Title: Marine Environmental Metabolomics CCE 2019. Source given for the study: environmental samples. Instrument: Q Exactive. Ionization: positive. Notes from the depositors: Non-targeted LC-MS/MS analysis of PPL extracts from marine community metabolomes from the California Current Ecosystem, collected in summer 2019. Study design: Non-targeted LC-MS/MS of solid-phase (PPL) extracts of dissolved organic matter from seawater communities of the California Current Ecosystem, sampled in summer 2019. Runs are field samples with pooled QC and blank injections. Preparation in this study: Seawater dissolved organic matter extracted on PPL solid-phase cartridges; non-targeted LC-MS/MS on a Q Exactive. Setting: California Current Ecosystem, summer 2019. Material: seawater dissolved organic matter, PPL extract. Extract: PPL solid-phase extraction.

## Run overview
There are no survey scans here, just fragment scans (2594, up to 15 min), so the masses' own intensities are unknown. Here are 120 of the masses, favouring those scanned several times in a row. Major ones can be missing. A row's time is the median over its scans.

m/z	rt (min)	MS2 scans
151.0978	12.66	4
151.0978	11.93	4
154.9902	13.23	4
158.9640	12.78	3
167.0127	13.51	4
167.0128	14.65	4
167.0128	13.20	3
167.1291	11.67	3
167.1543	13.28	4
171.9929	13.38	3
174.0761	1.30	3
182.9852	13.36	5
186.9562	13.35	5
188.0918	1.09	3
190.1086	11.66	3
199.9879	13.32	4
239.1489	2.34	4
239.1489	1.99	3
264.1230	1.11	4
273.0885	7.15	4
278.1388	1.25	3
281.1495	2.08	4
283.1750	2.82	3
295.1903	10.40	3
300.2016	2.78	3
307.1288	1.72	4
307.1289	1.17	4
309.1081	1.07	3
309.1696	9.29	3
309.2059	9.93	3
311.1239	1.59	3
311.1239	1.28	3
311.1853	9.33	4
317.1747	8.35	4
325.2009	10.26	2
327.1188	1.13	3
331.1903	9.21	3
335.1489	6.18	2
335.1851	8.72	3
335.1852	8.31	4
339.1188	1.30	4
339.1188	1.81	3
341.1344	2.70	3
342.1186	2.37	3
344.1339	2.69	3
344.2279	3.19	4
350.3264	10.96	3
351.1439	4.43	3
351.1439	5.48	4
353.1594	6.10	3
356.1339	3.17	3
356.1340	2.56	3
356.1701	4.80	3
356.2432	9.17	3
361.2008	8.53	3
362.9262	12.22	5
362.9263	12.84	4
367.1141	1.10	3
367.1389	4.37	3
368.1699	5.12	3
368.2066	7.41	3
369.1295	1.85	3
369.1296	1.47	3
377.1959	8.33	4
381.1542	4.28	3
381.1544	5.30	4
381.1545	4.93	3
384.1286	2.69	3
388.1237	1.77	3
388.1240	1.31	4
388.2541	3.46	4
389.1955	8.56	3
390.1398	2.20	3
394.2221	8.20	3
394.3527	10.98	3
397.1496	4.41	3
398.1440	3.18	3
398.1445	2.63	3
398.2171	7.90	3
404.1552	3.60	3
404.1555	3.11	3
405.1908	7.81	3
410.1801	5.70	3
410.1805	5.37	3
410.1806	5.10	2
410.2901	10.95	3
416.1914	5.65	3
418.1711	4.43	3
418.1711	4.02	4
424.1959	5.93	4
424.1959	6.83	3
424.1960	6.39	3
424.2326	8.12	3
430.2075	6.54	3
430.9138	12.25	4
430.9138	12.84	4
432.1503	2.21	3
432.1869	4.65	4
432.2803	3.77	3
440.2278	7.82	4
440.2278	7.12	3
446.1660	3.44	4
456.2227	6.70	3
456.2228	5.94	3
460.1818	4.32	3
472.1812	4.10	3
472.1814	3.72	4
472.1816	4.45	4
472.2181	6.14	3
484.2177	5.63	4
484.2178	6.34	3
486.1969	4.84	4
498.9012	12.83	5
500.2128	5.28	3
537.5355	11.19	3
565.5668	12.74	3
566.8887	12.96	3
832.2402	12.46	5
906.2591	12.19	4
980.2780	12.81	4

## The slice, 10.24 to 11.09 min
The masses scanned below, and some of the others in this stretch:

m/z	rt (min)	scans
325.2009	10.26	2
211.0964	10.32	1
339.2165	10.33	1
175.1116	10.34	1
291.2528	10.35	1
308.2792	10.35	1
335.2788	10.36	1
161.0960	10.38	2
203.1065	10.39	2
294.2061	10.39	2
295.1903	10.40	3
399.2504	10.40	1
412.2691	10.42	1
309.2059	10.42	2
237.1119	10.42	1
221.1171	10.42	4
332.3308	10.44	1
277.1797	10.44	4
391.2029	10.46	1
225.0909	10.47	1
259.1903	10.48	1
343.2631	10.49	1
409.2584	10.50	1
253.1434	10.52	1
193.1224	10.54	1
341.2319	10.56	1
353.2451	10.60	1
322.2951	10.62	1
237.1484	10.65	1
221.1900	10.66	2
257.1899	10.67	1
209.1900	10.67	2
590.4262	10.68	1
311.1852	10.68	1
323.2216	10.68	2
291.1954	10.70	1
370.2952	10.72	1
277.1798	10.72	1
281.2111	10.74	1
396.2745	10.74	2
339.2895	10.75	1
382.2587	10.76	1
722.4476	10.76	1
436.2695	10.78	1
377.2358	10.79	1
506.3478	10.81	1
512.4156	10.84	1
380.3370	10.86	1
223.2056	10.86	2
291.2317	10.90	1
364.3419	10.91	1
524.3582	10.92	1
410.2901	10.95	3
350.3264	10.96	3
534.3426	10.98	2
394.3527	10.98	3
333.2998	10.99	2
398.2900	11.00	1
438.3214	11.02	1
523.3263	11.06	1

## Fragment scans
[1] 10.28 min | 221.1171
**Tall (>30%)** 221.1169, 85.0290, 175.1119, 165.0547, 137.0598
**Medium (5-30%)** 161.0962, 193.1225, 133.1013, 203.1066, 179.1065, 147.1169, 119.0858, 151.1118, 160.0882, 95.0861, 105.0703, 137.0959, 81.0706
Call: Composition C13H17O3+; not identified further. Estimated probability 1.00.
Peak assignments:
- m/z 81.0706 C6H9+
- m/z 85.0290 C4H5O2+
- m/z 95.0861 C7H11+
- m/z 105.0703 C8H9+
- m/z 119.0858 C9H11+
- m/z 133.1013 C10H13+ loss of C3H4O3
- m/z 137.0598 C8H9O2+ loss of C5H8O
- m/z 137.0959 C9H13O+ loss of C4H4O2
- m/z 147.1169 C11H15+ loss of C2H2O3
- m/z 151.1118 C10H15O+ loss of C3H2O2
- m/z 161.0962 C11H13O+ loss of C2H4O2
- m/z 165.0547 C9H9O3+ loss of C4H8
- m/z 175.1119 C12H15O+ loss of CH2O2
- m/z 179.1065 C11H15O2+ loss of C2H2O
- m/z 193.1225 C12H17O2+ loss of CO
- m/z 203.1066 C13H15O2+ loss of H2O
- m/z 221.1169 C13H17O3+ precursor

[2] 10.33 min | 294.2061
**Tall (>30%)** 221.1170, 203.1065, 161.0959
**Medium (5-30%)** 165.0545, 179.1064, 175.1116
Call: Composition C17H28NO3+; not identified further. Estimated probability 1.00.
Peak assignments:
- m/z 161.0959 C11H13O+
- m/z 165.0545 C9H9O3+
- m/z 175.1116 C12H15O+
- m/z 179.1064 C11H15O2+
- m/z 221.1170 C13H17O3+ loss of C4H11N

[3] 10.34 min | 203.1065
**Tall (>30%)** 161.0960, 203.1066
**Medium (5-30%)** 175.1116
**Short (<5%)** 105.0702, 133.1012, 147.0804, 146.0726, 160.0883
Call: Composition C13H15O2+; not identified further. Estimated probability 1.00.
Peak assignments:
- m/z 105.0702 C8H9+ loss of C5H6O2
- m/z 133.1012 C10H13+ loss of C3H2O2
- m/z 161.0960 C11H13O+ loss of C2H2O
- m/z 175.1116 C12H15O+ loss of CO
- m/z 203.1066 C13H15O2+ precursor

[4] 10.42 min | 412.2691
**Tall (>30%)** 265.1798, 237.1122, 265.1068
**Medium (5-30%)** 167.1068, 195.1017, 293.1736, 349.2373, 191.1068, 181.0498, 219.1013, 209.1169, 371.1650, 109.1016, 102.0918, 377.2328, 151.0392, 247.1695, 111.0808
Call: C22H38NO6+; most likely C22H34O6 as [M+NH4]+. No structure assigned. Estimated probability 0.90.
Peak assignments:
- m/z 109.1016 C8H13+
- m/z 111.0808 C7H11O+
- m/z 151.0392 C8H7O3+
- m/z 167.1068 C10H15O2+
- m/z 181.0498 C9H9O4+
- m/z 191.1068 C12H15O2+
- m/z 195.1017 C11H15O3+
- m/z 209.1169 C12H17O3+
- m/z 219.1013 C13H15O3+
- m/z 237.1122 C13H17O4+
- m/z 247.1695 C16H23O2+
- m/z 265.1798 C16H25O3+
- m/z 377.2328 C22H33O5+ loss of H2O + NH3

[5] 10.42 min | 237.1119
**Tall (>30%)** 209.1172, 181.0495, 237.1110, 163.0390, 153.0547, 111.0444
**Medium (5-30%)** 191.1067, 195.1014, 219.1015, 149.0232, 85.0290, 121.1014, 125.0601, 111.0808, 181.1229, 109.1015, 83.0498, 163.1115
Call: Composition C13H17O4+; not identified further. Estimated probability 0.99.
Peak assignments:
- m/z 83.0498 C5H7O+
- m/z 85.0290 C4H5O2+
- m/z 109.1015 C8H13+
- m/z 111.0444 C6H7O2+
- m/z 111.0808 C7H11O+
- m/z 121.1014 C9H13+
- m/z 125.0601 C7H9O2+
- m/z 149.0232 C8H5O3+ loss of C5H12O
- m/z 153.0547 C8H9O3+ loss of C5H8O
- m/z 163.0390 C9H7O3+ loss of C4H10O
- m/z 163.1115 C11H15O+ loss of C2H2O3
- m/z 181.0495 C9H9O4+ loss of C4H8
- m/z 181.1229 C11H17O2+ loss of C2O2
- m/z 191.1067 C12H15O2+ loss of CH2O2
- m/z 195.1014 C11H15O3+ loss of C2H2O
- m/z 209.1172 C12H17O3+ loss of CO
- m/z 219.1015 C13H15O3+ loss of H2O
- m/z 237.1110 C13H17O4+ precursor
Possible structures for C13H16O4 [M+H]+ (probability):
- CC1(C)CC(=O)C2=C(C1)OC1OC(=O)CC21C: 6%
- CC1(C)CC(=O)C2=C(C1)OC1(CCC(=O)O1)C2: 6%
- something else: 88%

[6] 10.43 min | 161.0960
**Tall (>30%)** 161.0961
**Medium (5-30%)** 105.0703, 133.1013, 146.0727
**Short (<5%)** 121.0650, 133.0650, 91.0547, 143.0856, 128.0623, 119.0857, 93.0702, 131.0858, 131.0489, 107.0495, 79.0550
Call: Composition C11H13O+; not identified further. Estimated probability 1.00.
Peak assignments:
- m/z 79.0550 C6H7+ loss of C5H6O
- m/z 91.0547 C7H7+ loss of C4H6O
- m/z 93.0702 C7H9+ loss of C4H4O
- m/z 105.0703 C8H9+ loss of C3H4O
- m/z 107.0495 C7H7O+ loss of C4H6
- m/z 119.0857 C9H11+ loss of C2H2O
- m/z 121.0650 C8H9O+ loss of C3H4
- m/z 131.0489 C9H7O+ loss of C2H6
- m/z 131.0858 C10H11+ loss of CH2O
- m/z 133.0650 C9H9O+ loss of C2H4
- m/z 133.1013 C10H13+ loss of CO
- m/z 143.0856 C11H11+ loss of H2O
- m/z 146.0727 C10H10O+•
- m/z 161.0961 C11H13O+ precursor

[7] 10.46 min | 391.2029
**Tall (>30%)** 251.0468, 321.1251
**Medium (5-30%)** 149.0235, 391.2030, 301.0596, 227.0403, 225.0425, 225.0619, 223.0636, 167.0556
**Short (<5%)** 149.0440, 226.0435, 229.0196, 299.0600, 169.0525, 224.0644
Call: C22H32O4P+; most likely C22H31O4P as [M+H]+. No structure assigned. Estimated probability 0.98. Class: Organic phosphoric acids and derivatives.
Peak assignments:
- m/z 251.0468 C12H12O4P+
- m/z 321.1251 C17H22O4P+ loss of C5H10
- m/z 391.2030 C22H32O4P+ precursor

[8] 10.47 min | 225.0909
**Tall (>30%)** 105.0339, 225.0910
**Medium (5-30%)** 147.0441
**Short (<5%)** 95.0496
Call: [M+H]+ of C15H12O2, probably Dibenzoylmethane, O=C(CC(=O)c1ccccc1)c1ccccc1. Estimated probability 0.77.
Peak assignments:
- m/z 105.0339 C7H5O+ benzoyl
- m/z 147.0441 C9H7O2+ (piece *C(=O)CC(=O)c1ccccc1)
- m/z 225.0910 C15H13O2+ precursor
Possible structures for C15H12O2 [M+H]+ (probability):
- Dibenzoylmethane, O=C(CC(=O)c1ccccc1)c1ccccc1: 77%
- something else: 23%

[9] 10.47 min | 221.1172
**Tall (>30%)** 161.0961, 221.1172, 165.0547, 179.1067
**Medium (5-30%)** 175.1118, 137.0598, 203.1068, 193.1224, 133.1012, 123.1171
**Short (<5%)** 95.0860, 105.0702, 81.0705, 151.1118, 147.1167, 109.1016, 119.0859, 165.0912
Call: Composition C13H17O3+; not identified further. Estimated probability 1.00.
Peak assignments:
- m/z 95.0860 C7H11+
- m/z 105.0702 C8H9+
- m/z 123.1171 C9H15+ loss of C4H2O3
- m/z 133.1012 C10H13+ loss of C3H4O3
- m/z 137.0598 C8H9O2+ loss of C5H8O
- m/z 161.0961 C11H13O+ loss of C2H4O2
- m/z 165.0547 C9H9O3+ loss of C4H8
- m/z 175.1118 C12H15O+ loss of CH2O2
- m/z 179.1067 C11H15O2+ loss of C2H2O
- m/z 193.1224 C12H17O2+ loss of CO
- m/z 203.1068 C13H15O2+ loss of H2O
- m/z 221.1172 C13H17O3+ precursor

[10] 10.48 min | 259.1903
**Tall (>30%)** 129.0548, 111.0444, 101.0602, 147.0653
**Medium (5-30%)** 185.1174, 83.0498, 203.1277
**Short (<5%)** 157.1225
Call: Level 2: dibutyladipate | C14H26O4 | [M+H]+ | CCCCOC(=O)CCCCC(=O)OCCCC.
Peak assignments:
- m/z 83.0498 C5H7O+
- m/z 101.0602 C5H9O2+ (piece *C(=O)OCCCC)
- m/z 111.0444 C6H7O2+
- m/z 129.0548 C6H9O3+
- m/z 147.0653 C6H11O4+
- m/z 157.1225 C9H17O2+ (piece *CCCCC(=O)OCCCC)
- m/z 185.1174 C10H17O3+ (piece *C(=O)CCCCC(=O)OCCCC)
- m/z 203.1277 C10H19O4+ (piece *OC(=O)CCCCC(=O)OCCCC)

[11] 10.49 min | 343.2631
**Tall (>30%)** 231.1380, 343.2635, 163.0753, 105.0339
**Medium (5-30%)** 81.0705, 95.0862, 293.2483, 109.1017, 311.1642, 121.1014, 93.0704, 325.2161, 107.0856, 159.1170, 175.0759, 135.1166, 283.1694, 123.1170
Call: Composition C23H35O2+; not identified further. Estimated probability 0.98.
Peak assignments:
- m/z 81.0705 C6H9+
- m/z 93.0704 C7H9+
- m/z 95.0862 C7H11+
- m/z 105.0339 C7H5O+
- m/z 107.0856 C8H11+
- m/z 109.1017 C8H13+
- m/z 121.1014 C9H13+
- m/z 123.1170 C9H15+
- m/z 135.1166 C10H15+
- m/z 159.1170 C12H15+
- m/z 163.0753 C10H11O2+
- m/z 175.0759 C11H11O2+
- m/z 231.1380 C15H19O2+
- m/z 293.2483 C19H33O2+ loss of C4H2
- m/z 343.2635 C23H35O2+ precursor

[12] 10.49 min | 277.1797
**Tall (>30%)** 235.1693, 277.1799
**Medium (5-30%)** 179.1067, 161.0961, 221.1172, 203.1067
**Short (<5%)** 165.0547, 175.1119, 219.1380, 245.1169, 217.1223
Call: Composition C17H25O3+; not identified further. Estimated probability 1.00.
Peak assignments:
- m/z 161.0961 C11H13O+
- m/z 165.0547 C9H9O3+
- m/z 179.1067 C11H15O2+ loss of C6H10O
- m/z 203.1067 C13H15O2+ loss of C4H10O
- m/z 221.1172 C13H17O3+ loss of C4H8
- m/z 235.1693 C15H23O2+ loss of C2H2O
- m/z 277.1799 C17H25O3+ precursor
Possible structures for C17H24O3 [M+H]+ (probability):
- CC(=O)OC=C1C=C(C(C)(C)C)C(=O)C(C(C)(C)C)=C1: 24%
- (3,6-ditert-butyl-2-formylphenyl) acetate, CC(=O)Oc1c(C(C)(C)C)ccc(C(C)(C)C)c1C=O: 3%
- something else: 73%

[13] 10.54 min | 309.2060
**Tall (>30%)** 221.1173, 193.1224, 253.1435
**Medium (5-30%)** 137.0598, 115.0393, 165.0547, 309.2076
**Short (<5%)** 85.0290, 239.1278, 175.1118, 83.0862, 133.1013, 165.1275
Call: C18H29O4+; most likely C18H28O4 as [M+H]+. No structure assigned. Estimated probability 0.98.
Peak assignments:
- m/z 85.0290 C4H5O2+
- m/z 115.0393 C5H7O3+
- m/z 137.0598 C8H9O2+
- m/z 165.0547 C9H9O3+
- m/z 193.1224 C12H17O2+
- m/z 221.1173 C13H17O3+ loss of C5H12O
- m/z 239.1278 C13H19O4+ loss of C5H10
- m/z 253.1435 C14H21O4+ loss of C4H8
- m/z 309.2076 C18H29O4+ precursor

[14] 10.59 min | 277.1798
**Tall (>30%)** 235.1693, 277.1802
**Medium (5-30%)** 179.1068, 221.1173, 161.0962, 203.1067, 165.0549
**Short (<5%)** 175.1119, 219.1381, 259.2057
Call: Composition C17H25O3+; not identified further. Estimated probability 1.00.
Peak assignments:
- m/z 161.0962 C11H13O+
- m/z 165.0549 C9H9O3+
- m/z 175.1119 C12H15O+
- m/z 179.1068 C11H15O2+ loss of C6H10O
- m/z 203.1067 C13H15O2+ loss of C4H10O
- m/z 221.1173 C13H17O3+ loss of C4H8
- m/z 235.1693 C15H23O2+ loss of C2H2O
- m/z 277.1802 C17H25O3+ precursor
Possible structures for C17H24O3 [M+H]+ (probability):
- CC(=O)OC=C1C=C(C(C)(C)C)C(=O)C(C(C)(C)C)=C1: 24%
- (3,6-ditert-butyl-2-formylphenyl) acetate, CC(=O)Oc1c(C(C)(C)C)ccc(C(C)(C)C)c1C=O: 3%
- something else: 73%

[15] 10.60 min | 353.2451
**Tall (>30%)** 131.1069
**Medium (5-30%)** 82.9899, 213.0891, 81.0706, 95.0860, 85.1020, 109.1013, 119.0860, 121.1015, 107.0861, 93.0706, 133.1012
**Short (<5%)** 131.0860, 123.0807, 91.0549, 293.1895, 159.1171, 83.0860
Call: By mass alone: 133.1012 C10H13+, 131.1069 C7H15O2+, 121.1015 C9H13+, 119.0860 C9H11+, 109.1013 C8H13+, 107.0861 C8H11+, 95.0860 C7H11+, 93.0706 C7H9+, 81.0706 C6H9+. Tentative formulas, best first: C17H38O5P+, score 0.18.

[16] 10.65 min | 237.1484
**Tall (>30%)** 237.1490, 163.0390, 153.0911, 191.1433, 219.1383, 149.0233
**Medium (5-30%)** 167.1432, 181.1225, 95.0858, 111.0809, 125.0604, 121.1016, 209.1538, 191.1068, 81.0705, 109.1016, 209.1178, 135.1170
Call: Composition C14H21O3+; not identified further. Estimated probability 0.99.
Peak assignments:
- m/z 81.0705 C6H9+
- m/z 95.0858 C7H11+
- m/z 109.1016 C8H13+
- m/z 111.0809 C7H11O+
- m/z 121.1016 C9H13+
- m/z 125.0604 C7H9O2+
- m/z 135.1170 C10H15+
- m/z 153.0911 C9H13O2+ loss of C5H8O
- m/z 167.1432 C11H19O+ loss of C3H2O2
- m/z 181.1225 C11H17O2+ loss of C3H4O
- m/z 191.1068 C12H15O2+ loss of C2H6O
- m/z 191.1433 C13H19O+ loss of CH2O2
- m/z 209.1178 C12H17O3+ loss of C2H4
- m/z 209.1538 C13H21O2+ loss of CO
- m/z 219.1383 C14H19O2+ loss of H2O
- m/z 237.1490 C14H21O3+ precursor

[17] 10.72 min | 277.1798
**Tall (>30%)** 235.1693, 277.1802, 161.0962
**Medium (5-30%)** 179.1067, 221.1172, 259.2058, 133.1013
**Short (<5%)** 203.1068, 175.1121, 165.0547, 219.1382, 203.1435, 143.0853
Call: Composition C17H25O3+; not identified further. Estimated probability 1.00.
Peak assignments:
- m/z 133.1013 C10H13+
- m/z 161.0962 C11H13O+
- m/z 179.1067 C11H15O2+ loss of C6H10O
- m/z 221.1172 C13H17O3+ loss of C4H8
- m/z 235.1693 C15H23O2+ loss of C2H2O
- m/z 277.1802 C17H25O3+ precursor
Possible structures for C17H24O3 [M+H]+ (probability):
- CC(=O)OC=C1C=C(C(C)(C)C)C(=O)C(C(C)(C)C)=C1: 24%
- (3,6-ditert-butyl-2-formylphenyl) acetate, CC(=O)Oc1c(C(C)(C)C)ccc(C(C)(C)C)c1C=O: 3%
- something else: 73%

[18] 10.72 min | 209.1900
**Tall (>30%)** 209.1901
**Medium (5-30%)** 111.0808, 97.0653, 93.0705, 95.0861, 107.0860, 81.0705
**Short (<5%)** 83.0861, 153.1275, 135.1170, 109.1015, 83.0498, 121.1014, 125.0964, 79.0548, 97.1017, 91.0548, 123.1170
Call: Composition C14H25O+; not identified further. Estimated probability 1.00.
Peak assignments:
- m/z 79.0548 C6H7+
- m/z 81.0705 C6H9+
- m/z 83.0498 C5H7O+
- m/z 83.0861 C6H11+
- m/z 91.0548 C7H7+
- m/z 93.0705 C7H9+
- m/z 95.0861 C7H11+
- m/z 97.0653 C6H9O+
- m/z 97.1017 C7H13+
- m/z 107.0860 C8H11+
- m/z 109.1015 C8H13+
- m/z 111.0808 C7H11O+ loss of C7H14
- m/z 121.1014 C9H13+ loss of C5H12O
- m/z 123.1170 C9H15+ loss of C5H10O
- m/z 125.0964 C8H13O+ loss of C6H12
- m/z 135.1170 C10H15+ loss of C4H10O
- m/z 153.1275 C10H17O+ loss of C4H8
- m/z 209.1901 C14H25O+ precursor

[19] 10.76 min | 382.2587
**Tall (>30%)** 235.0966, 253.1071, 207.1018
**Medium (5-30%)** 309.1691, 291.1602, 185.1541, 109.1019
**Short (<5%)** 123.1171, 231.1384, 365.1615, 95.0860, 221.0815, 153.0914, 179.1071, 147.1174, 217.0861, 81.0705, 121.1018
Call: C21H36NO5+; most likely C21H32O5 as [M+NH4]+. No structure assigned. Estimated probability 0.83.
Peak assignments:
- m/z 109.1019 C8H13+
- m/z 123.1171 C9H15+
- m/z 185.1541 C11H21O2+
- m/z 207.1018 C12H15O3+
- m/z 253.1071 C13H17O5+

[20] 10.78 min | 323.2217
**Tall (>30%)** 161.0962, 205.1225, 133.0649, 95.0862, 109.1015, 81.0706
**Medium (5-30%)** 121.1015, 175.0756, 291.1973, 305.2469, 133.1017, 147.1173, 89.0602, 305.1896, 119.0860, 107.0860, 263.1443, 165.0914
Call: Composition C19H31O4+; not identified further. Estimated probability 0.99.
Peak assignments:
- m/z 81.0706 C6H9+
- m/z 95.0862 C7H11+
- m/z 107.0860 C8H11+
- m/z 109.1015 C8H13+
- m/z 119.0860 C9H11+
- m/z 121.1015 C9H13+
- m/z 133.0649 C9H9O+
- m/z 133.1017 C10H13+
- m/z 147.1173 C11H15+
- m/z 161.0962 C11H13O+
- m/z 165.0914 C10H13O2+
- m/z 175.0756 C11H11O2+
- m/z 205.1225 C13H17O2+
- m/z 291.1973 C18H27O3+ loss of CH4O

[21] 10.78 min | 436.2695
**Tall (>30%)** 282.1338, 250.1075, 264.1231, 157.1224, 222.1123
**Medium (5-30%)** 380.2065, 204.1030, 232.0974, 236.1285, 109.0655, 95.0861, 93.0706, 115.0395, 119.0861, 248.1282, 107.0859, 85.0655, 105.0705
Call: Tentative composition C24H38NO6+. Estimated probability 0.83.
Peak assignments:
- m/z 85.0655 C5H9O+
- m/z 93.0706 C7H9+
- m/z 95.0861 C7H11+
- m/z 105.0705 C8H9+
- m/z 107.0859 C8H11+
- m/z 109.0655 C7H9O+
- m/z 115.0395 C5H7O3+
- m/z 119.0861 C9H11+
- m/z 157.1224 C9H17O2+
- m/z 204.1030 C12H14NO2+
- m/z 222.1123 C12H16NO3+
- m/z 232.0974 C13H14NO3+
- m/z 236.1285 C13H18NO3+
- m/z 248.1282 C14H18NO3+
- m/z 250.1075 C13H16NO4+
- m/z 264.1231 C14H18NO4+
- m/z 282.1338 C14H20NO5+

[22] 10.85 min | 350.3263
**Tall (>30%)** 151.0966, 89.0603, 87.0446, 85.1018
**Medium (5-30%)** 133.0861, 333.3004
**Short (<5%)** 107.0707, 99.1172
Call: C19H44NO4+; most likely C19H40O4 as [M+NH4]+. No structure assigned. Estimated probability 0.93.
Peak assignments:
- m/z 85.1018 C6H13+
- m/z 87.0446 C4H7O2+
- m/z 107.0707 C4H11O3+
- m/z 151.0966 C6H15O4+
- m/z 333.3004 C19H41O4+ loss of NH3
Possible structures for C19H40O4 [M+NH4]+ (probability):
- 2-[2-(2-tridecoxyethoxy)ethoxy]ethanol, CCCCCCCCCCCCCOCCOCCOCCO: 46%
- 2-[2-[2-(11-methyldodecoxy)ethoxy]ethoxy]ethanol, CC(C)CCCCCCCCCCOCCOCCOCCO: 5%
- CCCCCCCCCCCCOCCCOCCOCCO (in silico): 3%
- something else: 46%

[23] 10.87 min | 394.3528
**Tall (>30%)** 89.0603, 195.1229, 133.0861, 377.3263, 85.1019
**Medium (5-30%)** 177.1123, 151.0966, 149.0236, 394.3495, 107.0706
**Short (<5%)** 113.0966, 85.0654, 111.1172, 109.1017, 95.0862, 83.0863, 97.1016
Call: C21H48NO5+; most likely C21H44O5 as [M+NH4]+. No structure assigned. Estimated probability 0.97.
Peak assignments:
- m/z 85.1019 C6H13+
- m/z 107.0706 C4H11O3+
- m/z 113.0966 C7H13O+
- m/z 151.0966 C6H15O4+
- m/z 195.1229 C8H19O5+
- m/z 377.3263 C21H45O5+ loss of NH3
- m/z 394.3495 C21H48NO5+ precursor
Possible structures for C21H44O5 [M+NH4]+ (probability):
- 2-[2-[2-(2-tridecoxyethoxy)ethoxy]ethoxy]ethanol, CCCCCCCCCCCCCOCCOCCOCCOCCO: 39%
- 2-[2-[2-[2-(11-methyldodecoxy)ethoxy]ethoxy]ethoxy]ethanol, CC(C)CCCCCCCCCCOCCOCCOCCOCCO: 11%
- CCCCCCCCCC(C)CCOCCOCCOCCOCCO (in silico): 3%
- something else: 47%

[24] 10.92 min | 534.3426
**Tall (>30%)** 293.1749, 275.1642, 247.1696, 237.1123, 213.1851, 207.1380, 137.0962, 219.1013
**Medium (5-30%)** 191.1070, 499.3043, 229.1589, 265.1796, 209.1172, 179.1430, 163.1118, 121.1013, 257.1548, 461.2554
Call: C30H48NO7+; most likely C30H44O7 as [M+NH4]+. No structure assigned. Estimated probability 0.99.
Peak assignments:
- m/z 121.1013 C9H13+
- m/z 137.0962 C9H13O+
- m/z 163.1118 C11H15O+
- m/z 179.1430 C12H19O+
- m/z 191.1070 C12H15O2+
- m/z 207.1380 C13H19O2+
- m/z 209.1172 C12H17O3+
- m/z 213.1851 C13H25O2+
- m/z 229.1589 C16H21O+
- m/z 237.1123 C13H17O4+
- m/z 247.1696 C16H23O2+
- m/z 257.1548 C17H21O2+
- m/z 275.1642 C17H23O3+
- m/z 293.1749 C17H25O4+
- m/z 461.2554 C26H37O7+ loss of C4H11N

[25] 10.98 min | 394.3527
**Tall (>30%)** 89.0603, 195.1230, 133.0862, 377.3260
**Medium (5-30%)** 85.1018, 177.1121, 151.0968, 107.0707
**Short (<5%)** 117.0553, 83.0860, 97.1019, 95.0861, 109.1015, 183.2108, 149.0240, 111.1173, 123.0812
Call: C21H48NO5+; most likely C21H44O5 as [M+NH4]+. No structure assigned. Estimated probability 0.95. Class: Organooxygen compounds.
Peak assignments:
- m/z 83.0860 C6H11+
- m/z 85.1018 C6H13+
- m/z 107.0707 C4H11O3+
- m/z 117.0553 C5H9O3+
- m/z 151.0968 C6H15O4+
- m/z 195.1230 C8H19O5+
Possible structures for C21H44O5 [M+NH4]+ (probability):
- 2-[2-[2-(2-tridecoxyethoxy)ethoxy]ethoxy]ethanol, CCCCCCCCCCCCCOCCOCCOCCOCCO: 13%
- 2-[2-[2-(2-tridecan-7-yloxyethoxy)ethoxy]ethoxy]ethanol, CCCCCCC(CCCCCC)OCCOCCOCCOCCO: 6%
- CCCCCCCCCCCC(C)OCCOCCOCCOCCO (in silico): 4%
- something else: 77%

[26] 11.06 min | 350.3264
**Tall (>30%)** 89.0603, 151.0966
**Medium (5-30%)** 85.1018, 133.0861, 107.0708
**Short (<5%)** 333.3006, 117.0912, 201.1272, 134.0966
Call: C19H44NO4+; most likely C19H40O4 as [M+NH4]+. No structure assigned. Estimated probability 0.93. Class: Organooxygen compounds.
Peak assignments:
- m/z 85.1018 C6H13+
- m/z 107.0708 C4H11O3+
- m/z 151.0966 C6H15O4+
Possible structures for C19H40O4 [M+NH4]+ (probability):
- 2-[2-(2-tridecoxyethoxy)ethoxy]ethanol, CCCCCCCCCCCCCOCCOCCOCCO: 50%
- 2-[2-(2-tridecan-2-yloxyethoxy)ethoxy]ethanol, CCCCCCCCCCCC(C)OCCOCCOCCO: 9%
- something else: 41%

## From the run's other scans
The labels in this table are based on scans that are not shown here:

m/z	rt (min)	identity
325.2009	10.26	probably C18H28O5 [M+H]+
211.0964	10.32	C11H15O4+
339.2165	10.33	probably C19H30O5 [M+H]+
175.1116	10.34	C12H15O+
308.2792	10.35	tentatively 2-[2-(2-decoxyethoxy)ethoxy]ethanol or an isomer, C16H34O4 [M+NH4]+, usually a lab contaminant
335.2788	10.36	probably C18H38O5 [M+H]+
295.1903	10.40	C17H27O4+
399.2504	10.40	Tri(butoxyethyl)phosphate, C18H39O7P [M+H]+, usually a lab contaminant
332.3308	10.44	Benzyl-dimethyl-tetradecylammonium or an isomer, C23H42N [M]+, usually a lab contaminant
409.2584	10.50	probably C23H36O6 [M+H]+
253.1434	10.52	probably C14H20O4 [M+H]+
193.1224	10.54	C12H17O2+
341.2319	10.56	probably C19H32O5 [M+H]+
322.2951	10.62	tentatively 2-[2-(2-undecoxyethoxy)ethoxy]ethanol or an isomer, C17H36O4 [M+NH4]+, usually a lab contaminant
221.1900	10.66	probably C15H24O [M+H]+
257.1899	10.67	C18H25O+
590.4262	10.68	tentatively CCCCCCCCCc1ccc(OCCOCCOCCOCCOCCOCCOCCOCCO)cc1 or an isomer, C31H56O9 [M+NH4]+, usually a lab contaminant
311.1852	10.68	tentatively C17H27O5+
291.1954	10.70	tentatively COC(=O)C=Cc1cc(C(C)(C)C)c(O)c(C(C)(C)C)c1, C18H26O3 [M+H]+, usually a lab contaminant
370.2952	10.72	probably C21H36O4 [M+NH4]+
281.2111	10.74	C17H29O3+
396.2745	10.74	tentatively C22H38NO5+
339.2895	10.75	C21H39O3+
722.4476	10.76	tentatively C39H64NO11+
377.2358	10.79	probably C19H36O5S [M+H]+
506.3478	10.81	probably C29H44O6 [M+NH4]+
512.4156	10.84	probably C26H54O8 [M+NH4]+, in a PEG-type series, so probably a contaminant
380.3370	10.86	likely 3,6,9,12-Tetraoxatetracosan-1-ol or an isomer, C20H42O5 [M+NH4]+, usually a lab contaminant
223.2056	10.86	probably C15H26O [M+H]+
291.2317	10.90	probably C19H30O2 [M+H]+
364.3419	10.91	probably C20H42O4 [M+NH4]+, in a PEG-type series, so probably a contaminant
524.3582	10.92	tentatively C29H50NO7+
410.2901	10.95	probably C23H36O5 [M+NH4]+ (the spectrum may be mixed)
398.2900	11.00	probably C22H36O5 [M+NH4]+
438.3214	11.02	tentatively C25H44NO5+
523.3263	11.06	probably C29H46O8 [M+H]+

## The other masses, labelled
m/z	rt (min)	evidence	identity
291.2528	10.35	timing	probably [M+H]+ of the molecule that gives 308.2792 (tentatively 2-[2-(2-decoxyethoxy)ethoxy]ethanol or an isomer), usually a lab contaminant
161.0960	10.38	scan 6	C11H13O+
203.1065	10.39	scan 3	C13H15O2+
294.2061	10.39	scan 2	C17H28NO3+
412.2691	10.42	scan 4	probably C22H34O6 [M+NH4]+
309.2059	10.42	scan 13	probably C18H28O4 [M+H]+
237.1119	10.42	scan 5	C13H17O4+
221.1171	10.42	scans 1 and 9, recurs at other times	C13H17O3+ (perhaps background, or a peak's tail)
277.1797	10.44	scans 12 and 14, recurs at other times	C17H25O3+ (perhaps background, or a peak's tail)
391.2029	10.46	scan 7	probably C22H31O4P [M+H]+
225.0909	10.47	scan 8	likely Dibenzoylmethane, C15H12O2 [M+H]+
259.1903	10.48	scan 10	putatively dibutyladipate, C14H26O4 [M+H]+, usually a lab contaminant
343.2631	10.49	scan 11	C23H35O2+
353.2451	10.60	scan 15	unassigned
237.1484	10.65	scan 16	C14H21O3+
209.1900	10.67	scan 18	C14H25O+
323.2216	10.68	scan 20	C19H31O4+
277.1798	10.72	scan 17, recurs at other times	C17H25O3+ (perhaps background, or a peak's tail)
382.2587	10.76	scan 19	probably C21H32O5 [M+NH4]+
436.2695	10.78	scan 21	tentatively C24H38NO6+
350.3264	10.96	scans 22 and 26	probably C19H40O4 [M+NH4]+
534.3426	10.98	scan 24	probably C30H44O7 [M+NH4]+
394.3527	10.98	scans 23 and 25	probably C21H44O5 [M+NH4]+
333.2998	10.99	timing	probably [M+H]+ of the molecule that gives 350.3264 (C19H40O4)

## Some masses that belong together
- At 10.35 min, 2 masses probably come from one molecule, tentatively 2-[2-(2-decoxyethoxy)ethoxy]ethanol or an isomer (C16H34O4), usually a lab contaminant: 308.2792 [M+NH4]+ and 291.2528 [M+H]+.
- At 10.96 min, 2 masses probably come from one molecule, C19H40O4: 350.3264 [M+NH4]+ and 333.2998 [M+H]+.